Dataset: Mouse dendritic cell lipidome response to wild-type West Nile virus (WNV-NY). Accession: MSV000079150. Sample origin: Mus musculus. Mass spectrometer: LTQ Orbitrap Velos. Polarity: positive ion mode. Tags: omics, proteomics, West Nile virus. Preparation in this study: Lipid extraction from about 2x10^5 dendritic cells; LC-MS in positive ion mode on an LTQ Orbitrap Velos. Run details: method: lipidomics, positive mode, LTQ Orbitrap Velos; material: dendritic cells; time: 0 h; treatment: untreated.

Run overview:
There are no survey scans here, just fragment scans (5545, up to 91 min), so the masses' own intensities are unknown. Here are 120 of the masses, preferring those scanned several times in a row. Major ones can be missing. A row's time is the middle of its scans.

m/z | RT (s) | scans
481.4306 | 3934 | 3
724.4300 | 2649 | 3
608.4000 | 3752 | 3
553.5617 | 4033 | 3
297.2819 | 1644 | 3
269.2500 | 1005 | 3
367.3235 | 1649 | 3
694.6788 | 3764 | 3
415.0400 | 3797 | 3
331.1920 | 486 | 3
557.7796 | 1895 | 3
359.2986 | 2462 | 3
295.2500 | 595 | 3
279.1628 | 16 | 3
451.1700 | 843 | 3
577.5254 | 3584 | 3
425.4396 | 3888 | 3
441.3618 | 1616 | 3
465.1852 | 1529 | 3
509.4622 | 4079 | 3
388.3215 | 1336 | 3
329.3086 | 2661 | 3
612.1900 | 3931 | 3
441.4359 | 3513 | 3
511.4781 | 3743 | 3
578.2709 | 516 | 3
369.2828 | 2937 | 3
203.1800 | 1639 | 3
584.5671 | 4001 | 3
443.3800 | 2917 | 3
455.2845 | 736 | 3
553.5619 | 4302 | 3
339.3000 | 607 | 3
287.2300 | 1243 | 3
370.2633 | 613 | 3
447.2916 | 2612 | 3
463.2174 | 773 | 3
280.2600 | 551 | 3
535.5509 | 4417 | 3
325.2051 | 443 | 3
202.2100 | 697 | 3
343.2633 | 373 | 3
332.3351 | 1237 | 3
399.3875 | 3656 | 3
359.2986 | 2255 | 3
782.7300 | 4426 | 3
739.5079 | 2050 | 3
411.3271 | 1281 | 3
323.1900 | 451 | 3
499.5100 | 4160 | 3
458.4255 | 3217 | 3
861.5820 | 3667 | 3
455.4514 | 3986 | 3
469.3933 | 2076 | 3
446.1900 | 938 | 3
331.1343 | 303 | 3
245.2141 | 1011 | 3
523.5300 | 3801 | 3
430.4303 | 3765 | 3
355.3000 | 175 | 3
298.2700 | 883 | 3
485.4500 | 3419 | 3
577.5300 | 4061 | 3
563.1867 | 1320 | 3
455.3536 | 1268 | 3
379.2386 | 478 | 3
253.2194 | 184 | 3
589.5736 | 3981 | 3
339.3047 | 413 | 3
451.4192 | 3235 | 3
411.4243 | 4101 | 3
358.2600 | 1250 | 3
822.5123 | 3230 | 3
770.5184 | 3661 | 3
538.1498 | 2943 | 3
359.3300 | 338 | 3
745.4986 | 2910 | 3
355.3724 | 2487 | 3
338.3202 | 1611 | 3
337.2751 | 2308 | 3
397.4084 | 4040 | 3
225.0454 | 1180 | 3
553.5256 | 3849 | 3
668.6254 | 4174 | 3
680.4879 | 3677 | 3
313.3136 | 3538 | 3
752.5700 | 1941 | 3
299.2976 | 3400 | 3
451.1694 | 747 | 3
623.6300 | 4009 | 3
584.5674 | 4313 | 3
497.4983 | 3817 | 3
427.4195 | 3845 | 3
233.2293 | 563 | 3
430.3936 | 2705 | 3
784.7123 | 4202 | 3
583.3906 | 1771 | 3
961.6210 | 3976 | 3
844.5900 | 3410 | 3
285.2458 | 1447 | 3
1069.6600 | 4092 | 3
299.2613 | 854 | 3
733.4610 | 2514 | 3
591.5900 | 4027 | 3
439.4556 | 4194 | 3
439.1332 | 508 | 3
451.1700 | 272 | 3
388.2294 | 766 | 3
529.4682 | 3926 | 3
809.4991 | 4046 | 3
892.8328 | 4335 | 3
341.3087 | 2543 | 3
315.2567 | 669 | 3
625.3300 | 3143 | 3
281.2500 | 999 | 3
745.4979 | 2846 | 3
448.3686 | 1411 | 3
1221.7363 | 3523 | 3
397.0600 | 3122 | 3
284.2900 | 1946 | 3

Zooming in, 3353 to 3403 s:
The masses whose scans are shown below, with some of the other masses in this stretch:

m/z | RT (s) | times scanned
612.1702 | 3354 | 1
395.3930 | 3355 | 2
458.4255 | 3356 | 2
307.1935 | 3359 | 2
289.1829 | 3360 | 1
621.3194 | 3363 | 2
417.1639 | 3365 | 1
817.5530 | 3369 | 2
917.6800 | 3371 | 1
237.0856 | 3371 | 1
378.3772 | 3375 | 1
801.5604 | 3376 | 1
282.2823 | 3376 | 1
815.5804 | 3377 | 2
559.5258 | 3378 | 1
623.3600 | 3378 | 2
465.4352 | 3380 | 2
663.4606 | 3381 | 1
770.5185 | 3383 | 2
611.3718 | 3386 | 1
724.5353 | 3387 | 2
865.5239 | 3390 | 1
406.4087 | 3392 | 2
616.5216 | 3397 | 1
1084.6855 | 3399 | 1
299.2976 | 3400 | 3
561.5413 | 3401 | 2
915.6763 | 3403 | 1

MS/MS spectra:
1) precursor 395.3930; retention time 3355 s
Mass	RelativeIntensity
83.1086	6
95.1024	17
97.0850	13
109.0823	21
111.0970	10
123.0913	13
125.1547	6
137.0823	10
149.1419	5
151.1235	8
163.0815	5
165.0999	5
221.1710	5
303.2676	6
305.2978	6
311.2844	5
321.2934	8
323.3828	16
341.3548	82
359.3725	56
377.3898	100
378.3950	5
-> Tentative composition C26H51O2+. A better scan would help confirm this.

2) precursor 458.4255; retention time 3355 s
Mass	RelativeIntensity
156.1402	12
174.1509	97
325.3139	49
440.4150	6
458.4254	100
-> Ion C27H56NO4+, likely [M+H]+ of C27H55NO4; structure open. A better scan would help confirm this.
Peak assignments:
- m/z 156.1402 C9H18NO+
- m/z 174.1509 C9H20NO2+
- m/z 325.3139 C21H41O2+
- m/z 440.4150 C27H54NO3+ (H2O lost)
- m/z 458.4254 C27H56NO4+ (precursor)

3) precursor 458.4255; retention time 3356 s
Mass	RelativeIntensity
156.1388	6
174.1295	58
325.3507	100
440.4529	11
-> Ion C27H56NO4+, likely [M+H]+ of C27H55NO4; structure open. A better scan would help confirm this.
Peak assignments:
- m/z 156.1388 C9H18NO+
- m/z 174.1295 C12H16N+
- m/z 325.3507 C22H45O+

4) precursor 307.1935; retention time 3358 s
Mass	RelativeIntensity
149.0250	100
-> Ion C18H27O4+, likely [M+H]+ of C18H26O4; structure open.
Peak assignments:
- m/z 149.0250 C8H5O3+

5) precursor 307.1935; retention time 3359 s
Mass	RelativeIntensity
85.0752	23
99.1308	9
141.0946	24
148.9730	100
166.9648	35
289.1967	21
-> The ion is C18H27O4+. A better scan would help confirm this. Some main peaks are unassigned, so the spectrum may be mixed.

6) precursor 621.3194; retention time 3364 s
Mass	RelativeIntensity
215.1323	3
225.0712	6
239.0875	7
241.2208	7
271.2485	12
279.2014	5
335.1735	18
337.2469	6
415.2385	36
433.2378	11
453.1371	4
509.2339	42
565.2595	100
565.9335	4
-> Ion C33H51O7P2+, likely [M+H]+ of C33H50O7P2; structure open. Class: Benzene and substituted derivatives. A better scan would help confirm this.
Peak assignments:
- m/z 241.2208 C15H29O2+
- m/z 565.2595 C29H43O7P2+ (C4H8 lost)
Ranked candidates for C33H50O7P2 [M+H]+:
- CC(C)(C)c1ccc(OP2OCC3(CO2)COP(=O)(Oc2ccc(C(C)(C)C)cc2C(C)(C)C)OC3)c(C(C)(C)C)c1, p=29%
- CC(C)(C)c1ccc(OP2(=O)OCC3(CO2)COP(=O)(c2ccc(C(C)(C)C)cc2C(C)(C)C)OC3)c(C(C)(C)C)c1 (in silico), p=3%
- not listed, p=68%

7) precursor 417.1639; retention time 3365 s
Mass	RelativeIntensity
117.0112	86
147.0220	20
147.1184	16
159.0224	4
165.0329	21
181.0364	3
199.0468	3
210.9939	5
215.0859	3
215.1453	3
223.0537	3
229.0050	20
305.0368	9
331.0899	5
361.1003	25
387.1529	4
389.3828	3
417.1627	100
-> [M+H]+ of C19H30O6P2; a weak lead is CC(C)(C)c1ccc(OP2OCC3(COP(O)OC3)CO2)c(C(C)(C)C)c1 or something close to it.
Peak assignments:
- m/z 147.0220 C5H8O3P+
- m/z 147.1184 C11H15+
- m/z 159.0224 C6H8O3P+
- m/z 210.9939 C5H9O5P2+
- m/z 305.0368 C11H15O6P2+
- m/z 331.0899 C14H21O5P2+ (C5H10O lost)
- m/z 361.1003 C15H23O6P2+ (C4H8 lost)
- m/z 387.1529 C18H29O5P2+ (CH2O lost)
- m/z 417.1627 C19H31O6P2+ (precursor)
Ranked candidates for C19H30O6P2 [M+H]+:
- CC(C)(C)c1ccc(OP2OCC3(COP(O)OC3)CO2)c(C(C)(C)C)c1, p=35%
- CC(C)(C)c1cccc(C(C)(C)C)c1OP1OCC2(COP(O)OC2)CO1 (in silico), p=3%
- not listed, p=62%

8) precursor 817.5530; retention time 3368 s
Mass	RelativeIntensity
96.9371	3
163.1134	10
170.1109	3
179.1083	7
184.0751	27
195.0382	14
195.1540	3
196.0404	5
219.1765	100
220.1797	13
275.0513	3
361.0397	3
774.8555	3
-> Ion C48H73N4O7+, likely [M+NH4]+ of C48H69N3O7; structure open. Another ion of the same compound would help confirm this.
Peak assignments:
- m/z 163.1134 C11H15O+
- m/z 179.1083 C11H15O2+
- m/z 219.1765 C15H23O+

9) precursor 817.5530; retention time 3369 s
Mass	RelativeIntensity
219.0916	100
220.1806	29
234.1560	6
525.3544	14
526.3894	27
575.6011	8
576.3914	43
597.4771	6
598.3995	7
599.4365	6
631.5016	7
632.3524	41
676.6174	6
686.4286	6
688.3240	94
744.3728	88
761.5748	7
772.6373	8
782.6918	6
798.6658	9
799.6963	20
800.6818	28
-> Ion C48H73N4O7+, likely [M+NH4]+ of C48H69N3O7; structure open. Another ion of the same compound would help confirm this.
Peak assignments:
- m/z 598.3995 C39H52NO4+
- m/z 686.4286 C41H56N3O6+
- m/z 761.5748 C46H73N4O5+ (C2O2 lost)

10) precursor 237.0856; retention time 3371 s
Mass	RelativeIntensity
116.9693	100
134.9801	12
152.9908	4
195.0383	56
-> Reads as calcium adduct ion (CaC8H21O3S+). A better scan would help confirm this.

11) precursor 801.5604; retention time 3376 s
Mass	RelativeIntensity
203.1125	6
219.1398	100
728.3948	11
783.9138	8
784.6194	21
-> Tentative composition C48H73N4O6+. Another ion of the same compound would help confirm this.
Peak assignments:
- m/z 219.1398 C14H19O2+

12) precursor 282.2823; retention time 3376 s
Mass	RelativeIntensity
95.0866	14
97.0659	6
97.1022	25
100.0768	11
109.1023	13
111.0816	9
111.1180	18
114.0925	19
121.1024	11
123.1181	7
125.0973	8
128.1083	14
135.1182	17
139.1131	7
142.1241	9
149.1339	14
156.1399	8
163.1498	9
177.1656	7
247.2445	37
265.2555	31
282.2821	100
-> Probably FA 18:1 amide, C18H35NO, as [M+H]+.
Peak assignments:
- m/z 95.0866 C7H11+
- m/z 97.0659 C6H9O+
- m/z 97.1022 C7H13+
- m/z 100.0768 C5H10NO+
- m/z 109.1023 C8H13+
- m/z 111.0816 C7H11O+
- m/z 111.1180 C8H15+
- m/z 114.0925 C6H12NO+
- m/z 121.1024 C9H13+
- m/z 123.1181 C9H15+
- m/z 125.0973 C8H13O+
- m/z 128.1083 C7H14NO+
- m/z 135.1182 C10H15+
- m/z 139.1131 C9H15O+
- m/z 142.1241 C8H16NO+
- m/z 149.1339 C11H17+
- m/z 156.1399 C9H18NO+
- m/z 247.2445 C18H31+ (H2O + NH3 lost)
- m/z 265.2555 C18H33O+ (NH3 lost)
- m/z 282.2821 C18H36NO+ (precursor)

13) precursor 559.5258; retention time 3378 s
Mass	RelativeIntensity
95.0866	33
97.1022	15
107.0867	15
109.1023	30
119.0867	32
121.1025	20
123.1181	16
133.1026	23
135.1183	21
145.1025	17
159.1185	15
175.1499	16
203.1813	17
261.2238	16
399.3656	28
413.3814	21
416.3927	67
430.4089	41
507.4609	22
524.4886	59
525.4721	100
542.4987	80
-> Tentative composition C36H67N2O2+. A better scan would help confirm this.
Peak assignments:
- m/z 95.0866 C7H11+
- m/z 97.1022 C7H13+
- m/z 107.0867 C8H11+
- m/z 109.1023 C8H13+
- m/z 119.0867 C9H11+
- m/z 121.1025 C9H13+
- m/z 123.1181 C9H15+
- m/z 133.1026 C10H13+
- m/z 135.1183 C10H15+
- m/z 145.1025 C11H13+
- m/z 159.1185 C12H15+
- m/z 175.1499 C13H19+
- m/z 203.1813 C15H23+
- m/z 261.2238 C18H29O+
- m/z 399.3656 C28H47O+
- m/z 413.3814 C29H49O+
- m/z 416.3927 C28H50NO+
- m/z 430.4089 C29H52NO+
- m/z 524.4886 C36H62NO+ (H2O + NH3 lost)
- m/z 542.4987 C36H64NO2+ (NH3 lost)

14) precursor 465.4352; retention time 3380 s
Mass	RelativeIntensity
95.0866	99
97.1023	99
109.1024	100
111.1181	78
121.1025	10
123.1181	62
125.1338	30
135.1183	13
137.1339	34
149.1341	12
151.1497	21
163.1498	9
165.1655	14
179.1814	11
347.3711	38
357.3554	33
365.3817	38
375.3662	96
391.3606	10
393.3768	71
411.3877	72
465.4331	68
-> Tentative composition C30H57O3+.
Peak assignments:
- m/z 95.0866 C7H11+
- m/z 97.1023 C7H13+
- m/z 109.1024 C8H13+
- m/z 111.1181 C8H15+
- m/z 121.1025 C9H13+
- m/z 123.1181 C9H15+
- m/z 125.1338 C9H17+
- m/z 135.1183 C10H15+
- m/z 137.1339 C10H17+
- m/z 149.1341 C11H17+
- m/z 151.1497 C11H19+
- m/z 163.1498 C12H19+
- m/z 165.1655 C12H21+
- m/z 179.1814 C13H23+
- m/z 347.3711 C25H47+
- m/z 365.3817 C25H49O+
- m/z 375.3662 C26H47O+ (C4H10O2 lost)
- m/z 391.3606 C26H47O2+ (C4H10O lost)
- m/z 393.3768 C26H49O2+ (C4H8O lost)
- m/z 411.3877 C26H51O3+ (C4H6 lost)
- m/z 465.4331 C30H57O3+ (precursor)

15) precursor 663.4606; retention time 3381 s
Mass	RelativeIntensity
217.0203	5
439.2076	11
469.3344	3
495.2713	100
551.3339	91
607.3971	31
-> [M+H]+ of C42H63O4P, probably Tris(2,4-di-tert-butylphenyl)phosphate, CC(C)(C)c1ccc(OP(=O)(Oc2ccc(C(C)(C)C)cc2C(C)(C)C)Oc2ccc(C(C)(C)C)cc2C(C)(C)C)c(C(C)(C)C)c1.
Peak assignments:
- m/z 439.2076 C26H32O4P+
- m/z 495.2713 C30H40O4P+
- m/z 551.3339 C34H48O4P+
- m/z 607.3971 C38H56O4P+ (C4H8 lost)
Ranked candidates for C42H63O4P [M+H]+:
- Tris(2,4-di-tert-butylphenyl)phosphate, CC(C)(C)c1ccc(OP(=O)(Oc2ccc(C(C)(C)C)cc2C(C)(C)C)Oc2ccc(C(C)(C)C)cc2C(C)(C)C)c(C(C)(C)C)c1, p=80%
- tris(3,5-ditert-butylphenyl) phosphate, CC(C)(C)c1cc(OP(=O)(Oc2cc(C(C)(C)C)cc(C(C)(C)C)c2)Oc2cc(C(C)(C)C)cc(C(C)(C)C)c2)cc(C(C)(C)C)c1, p=4%
- not listed, p=16%

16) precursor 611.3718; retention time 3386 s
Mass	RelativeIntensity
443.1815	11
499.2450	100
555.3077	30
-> Tentative composition C40H52O3P+.
Peak assignments:
- m/z 443.1815 C28H28O3P+
- m/z 499.2450 C32H36O3P+
- m/z 555.3077 C36H44O3P+ (C4H8 lost)
Ranked candidates for C40H51O3P [M+H]+:
- CC(C)(C)c1ccc(OP(Oc2ccc(-c3ccccc3)cc2)Oc2ccc(C(C)(C)C)cc2C(C)(C)C)c(C(C)(C)C)c1 (in silico), p=10%
- not listed, p=90%

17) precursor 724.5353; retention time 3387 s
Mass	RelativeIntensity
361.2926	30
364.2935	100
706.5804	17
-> The ion is C41H75NO7P+. Class: Glycerophospholipids. A better scan would help confirm this.

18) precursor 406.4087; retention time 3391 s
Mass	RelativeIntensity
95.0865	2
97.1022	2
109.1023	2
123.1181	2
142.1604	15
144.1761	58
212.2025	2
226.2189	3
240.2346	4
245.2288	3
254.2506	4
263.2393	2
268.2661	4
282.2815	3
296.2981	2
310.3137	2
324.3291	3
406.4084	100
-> Likely N-nonyloctadeca-9,12-dienamide, CCCCCC=CCC=CCCCCCCCC(=O)NCCCCCCCCC or a close isomer (C27H51NO, [M+H]+).
Peak assignments:
- m/z 95.0865 C7H11+
- m/z 109.1023 C8H13+
- m/z 142.1604 C9H20N+
- m/z 144.1761 C9H22N+
- m/z 226.2189 C14H28NO+
- m/z 240.2346 C15H30NO+
- m/z 254.2506 C16H32NO+
- m/z 268.2661 C17H34NO+
- m/z 282.2815 C18H36NO+
- m/z 324.3291 C21H42NO+ (C6H10 lost)
- m/z 406.4084 C27H52NO+ (precursor)

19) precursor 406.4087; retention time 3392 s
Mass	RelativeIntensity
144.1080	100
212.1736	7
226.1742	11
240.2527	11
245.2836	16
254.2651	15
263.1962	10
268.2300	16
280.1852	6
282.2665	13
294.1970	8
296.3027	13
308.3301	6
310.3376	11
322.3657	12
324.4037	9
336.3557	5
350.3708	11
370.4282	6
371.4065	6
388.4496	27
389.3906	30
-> Tentative composition C27H52NO+. A better scan would help confirm this. Some main peaks are unassigned, so the spectrum may be mixed.

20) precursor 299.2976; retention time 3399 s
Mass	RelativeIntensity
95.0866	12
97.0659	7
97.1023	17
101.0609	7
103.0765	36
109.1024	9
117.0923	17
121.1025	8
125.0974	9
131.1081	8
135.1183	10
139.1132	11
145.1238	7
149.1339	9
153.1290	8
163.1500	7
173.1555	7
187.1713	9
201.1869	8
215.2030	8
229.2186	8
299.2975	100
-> [M+H]+ of C19H38O2; a weak lead is Methyl stearate, CCCCCCCCCCCCCCCCCC(=O)OC or something close to it.
Peak assignments:
- m/z 95.0866 C7H11+
- m/z 97.0659 C6H9O+
- m/z 97.1023 C7H13+
- m/z 101.0609 C5H9O2+
- m/z 103.0765 C5H11O2+
- m/z 109.1024 C8H13+
- m/z 117.0923 C6H13O2+
- m/z 121.1025 C9H13+
- m/z 125.0974 C8H13O+
- m/z 131.1081 C7H15O2+
- m/z 135.1183 C10H15+
- m/z 139.1132 C9H15O+
- m/z 145.1238 C8H17O2+
- m/z 149.1339 C11H17+
- m/z 153.1290 C10H17O+
- m/z 163.1500 C12H19+
- m/z 173.1555 C10H21O2+
- m/z 187.1713 C11H23O2+
- m/z 201.1869 C12H25O2+ (C7H14 lost)
- m/z 215.2030 C13H27O2+ (C6H12 lost)
- m/z 229.2186 C14H29O2+ (C5H10 lost)
- m/z 299.2975 C19H39O2+ (precursor)
Ranked candidates for C19H38O2 [M+H]+:
- Methyl stearate, CCCCCCCCCCCCCCCCCC(=O)OC, p=29%
- FA 19:0, CCCCCCCCCCCCCCCCCCC(=O)O, p=3%
- not listed, p=68%

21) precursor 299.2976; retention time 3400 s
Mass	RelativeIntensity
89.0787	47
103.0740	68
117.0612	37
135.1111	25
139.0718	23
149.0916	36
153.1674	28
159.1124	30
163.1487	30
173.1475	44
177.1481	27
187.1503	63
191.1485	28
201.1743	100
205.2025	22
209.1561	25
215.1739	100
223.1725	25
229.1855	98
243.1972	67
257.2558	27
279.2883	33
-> The ion is C19H39O2+. A better scan would help confirm this. Some main peaks are unassigned, so the spectrum may be mixed.

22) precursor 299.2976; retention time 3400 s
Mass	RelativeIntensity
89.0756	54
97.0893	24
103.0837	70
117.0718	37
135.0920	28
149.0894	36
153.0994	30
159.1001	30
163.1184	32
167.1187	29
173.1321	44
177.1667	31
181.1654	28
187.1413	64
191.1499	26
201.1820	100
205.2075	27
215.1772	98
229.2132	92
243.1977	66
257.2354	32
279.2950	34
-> The ion is C19H39O2+. A better scan would help confirm this. Some main peaks are unassigned, so the spectrum may be mixed.

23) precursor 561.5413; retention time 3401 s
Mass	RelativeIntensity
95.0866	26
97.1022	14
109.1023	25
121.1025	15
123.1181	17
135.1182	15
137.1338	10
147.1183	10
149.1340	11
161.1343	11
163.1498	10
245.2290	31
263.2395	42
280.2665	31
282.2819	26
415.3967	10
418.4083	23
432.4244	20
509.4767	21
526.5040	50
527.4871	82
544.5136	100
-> Ion C36H69N2O2+, likely [M+H]+ of C36H68N2O2; structure open.
Peak assignments:
- m/z 95.0866 C7H11+
- m/z 97.1022 C7H13+
- m/z 109.1023 C8H13+
- m/z 121.1025 C9H13+
- m/z 123.1181 C9H15+
- m/z 135.1182 C10H15+
- m/z 137.1338 C10H17+
- m/z 147.1183 C11H15+
- m/z 149.1340 C11H17+
- m/z 161.1343 C12H17+
- m/z 163.1498 C12H19+
- m/z 245.2290 C18H29+
- m/z 263.2395 C18H31O+
- m/z 280.2665 C18H34NO+
- m/z 282.2819 C18H36NO+
- m/z 415.3967 C29H51O+
- m/z 418.4083 C28H52NO+
- m/z 432.4244 C29H54NO+
- m/z 526.5040 C36H64NO+ (H2O + NH3 lost)
- m/z 544.5136 C36H66NO2+ (NH3 lost)

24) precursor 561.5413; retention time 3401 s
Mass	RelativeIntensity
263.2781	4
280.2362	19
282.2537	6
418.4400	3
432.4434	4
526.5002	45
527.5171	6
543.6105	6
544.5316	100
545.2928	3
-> Tentative composition C36H69N2O2+. A better scan would help confirm this.

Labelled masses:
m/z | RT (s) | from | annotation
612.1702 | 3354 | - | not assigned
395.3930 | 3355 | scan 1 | tentatively C26H51O2+
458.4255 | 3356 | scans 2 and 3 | probably C27H55NO4 [M+H]+
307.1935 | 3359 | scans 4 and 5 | probably C18H26O4 [M+H]+
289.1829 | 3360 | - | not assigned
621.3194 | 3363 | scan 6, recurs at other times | probably C33H50O7P2 [M+H]+ (perhaps background, or a peak's tail)
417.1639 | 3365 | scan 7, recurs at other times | tentatively CC(C)(C)c1ccc(OP2OCC3(COP(O)OC3)CO2)c(C(C)(C)C)c1 or an isomer, C19H30O6P2 [M+H]+, usually a lab contaminant (perhaps background, or a peak's tail)
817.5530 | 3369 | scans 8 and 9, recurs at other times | probably C48H69N3O7 [M+NH4]+ (perhaps background, or a peak's tail)
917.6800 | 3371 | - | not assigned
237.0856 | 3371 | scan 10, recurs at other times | probably a calcium adduct ion (perhaps background, or a peak's tail)
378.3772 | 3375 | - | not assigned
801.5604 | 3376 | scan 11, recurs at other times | tentatively C48H73N4O6+ (perhaps background, or a peak's tail)
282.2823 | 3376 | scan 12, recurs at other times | likely FA 18:1 amide, C18H35NO [M+H]+, usually a lab contaminant (perhaps background, or a peak's tail)
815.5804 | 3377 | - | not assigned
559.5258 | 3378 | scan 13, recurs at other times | tentatively C36H67N2O2+ (perhaps background, or a peak's tail)
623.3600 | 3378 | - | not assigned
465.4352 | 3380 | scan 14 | tentatively C30H57O3+
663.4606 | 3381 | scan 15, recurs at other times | likely Tris(2,4-di-tert-butylphenyl)phosphate, C42H63O4P [M+H]+, usually a lab contaminant (perhaps background, or a peak's tail)
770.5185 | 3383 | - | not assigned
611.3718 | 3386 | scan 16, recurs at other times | tentatively C40H52O3P+ (perhaps background, or a peak's tail)
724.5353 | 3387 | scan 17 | probably C41H75NO7P+
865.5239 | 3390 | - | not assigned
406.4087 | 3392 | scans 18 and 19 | likely N-nonyloctadeca-9,12-dienamide or an isomer, C27H51NO [M+H]+
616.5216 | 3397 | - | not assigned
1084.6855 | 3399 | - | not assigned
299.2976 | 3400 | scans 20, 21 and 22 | tentatively Methyl stearate or an isomer, C19H38O2 [M+H]+
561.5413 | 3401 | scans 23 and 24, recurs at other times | probably C36H68N2O2 [M+H]+ (perhaps background, or a peak's tail)
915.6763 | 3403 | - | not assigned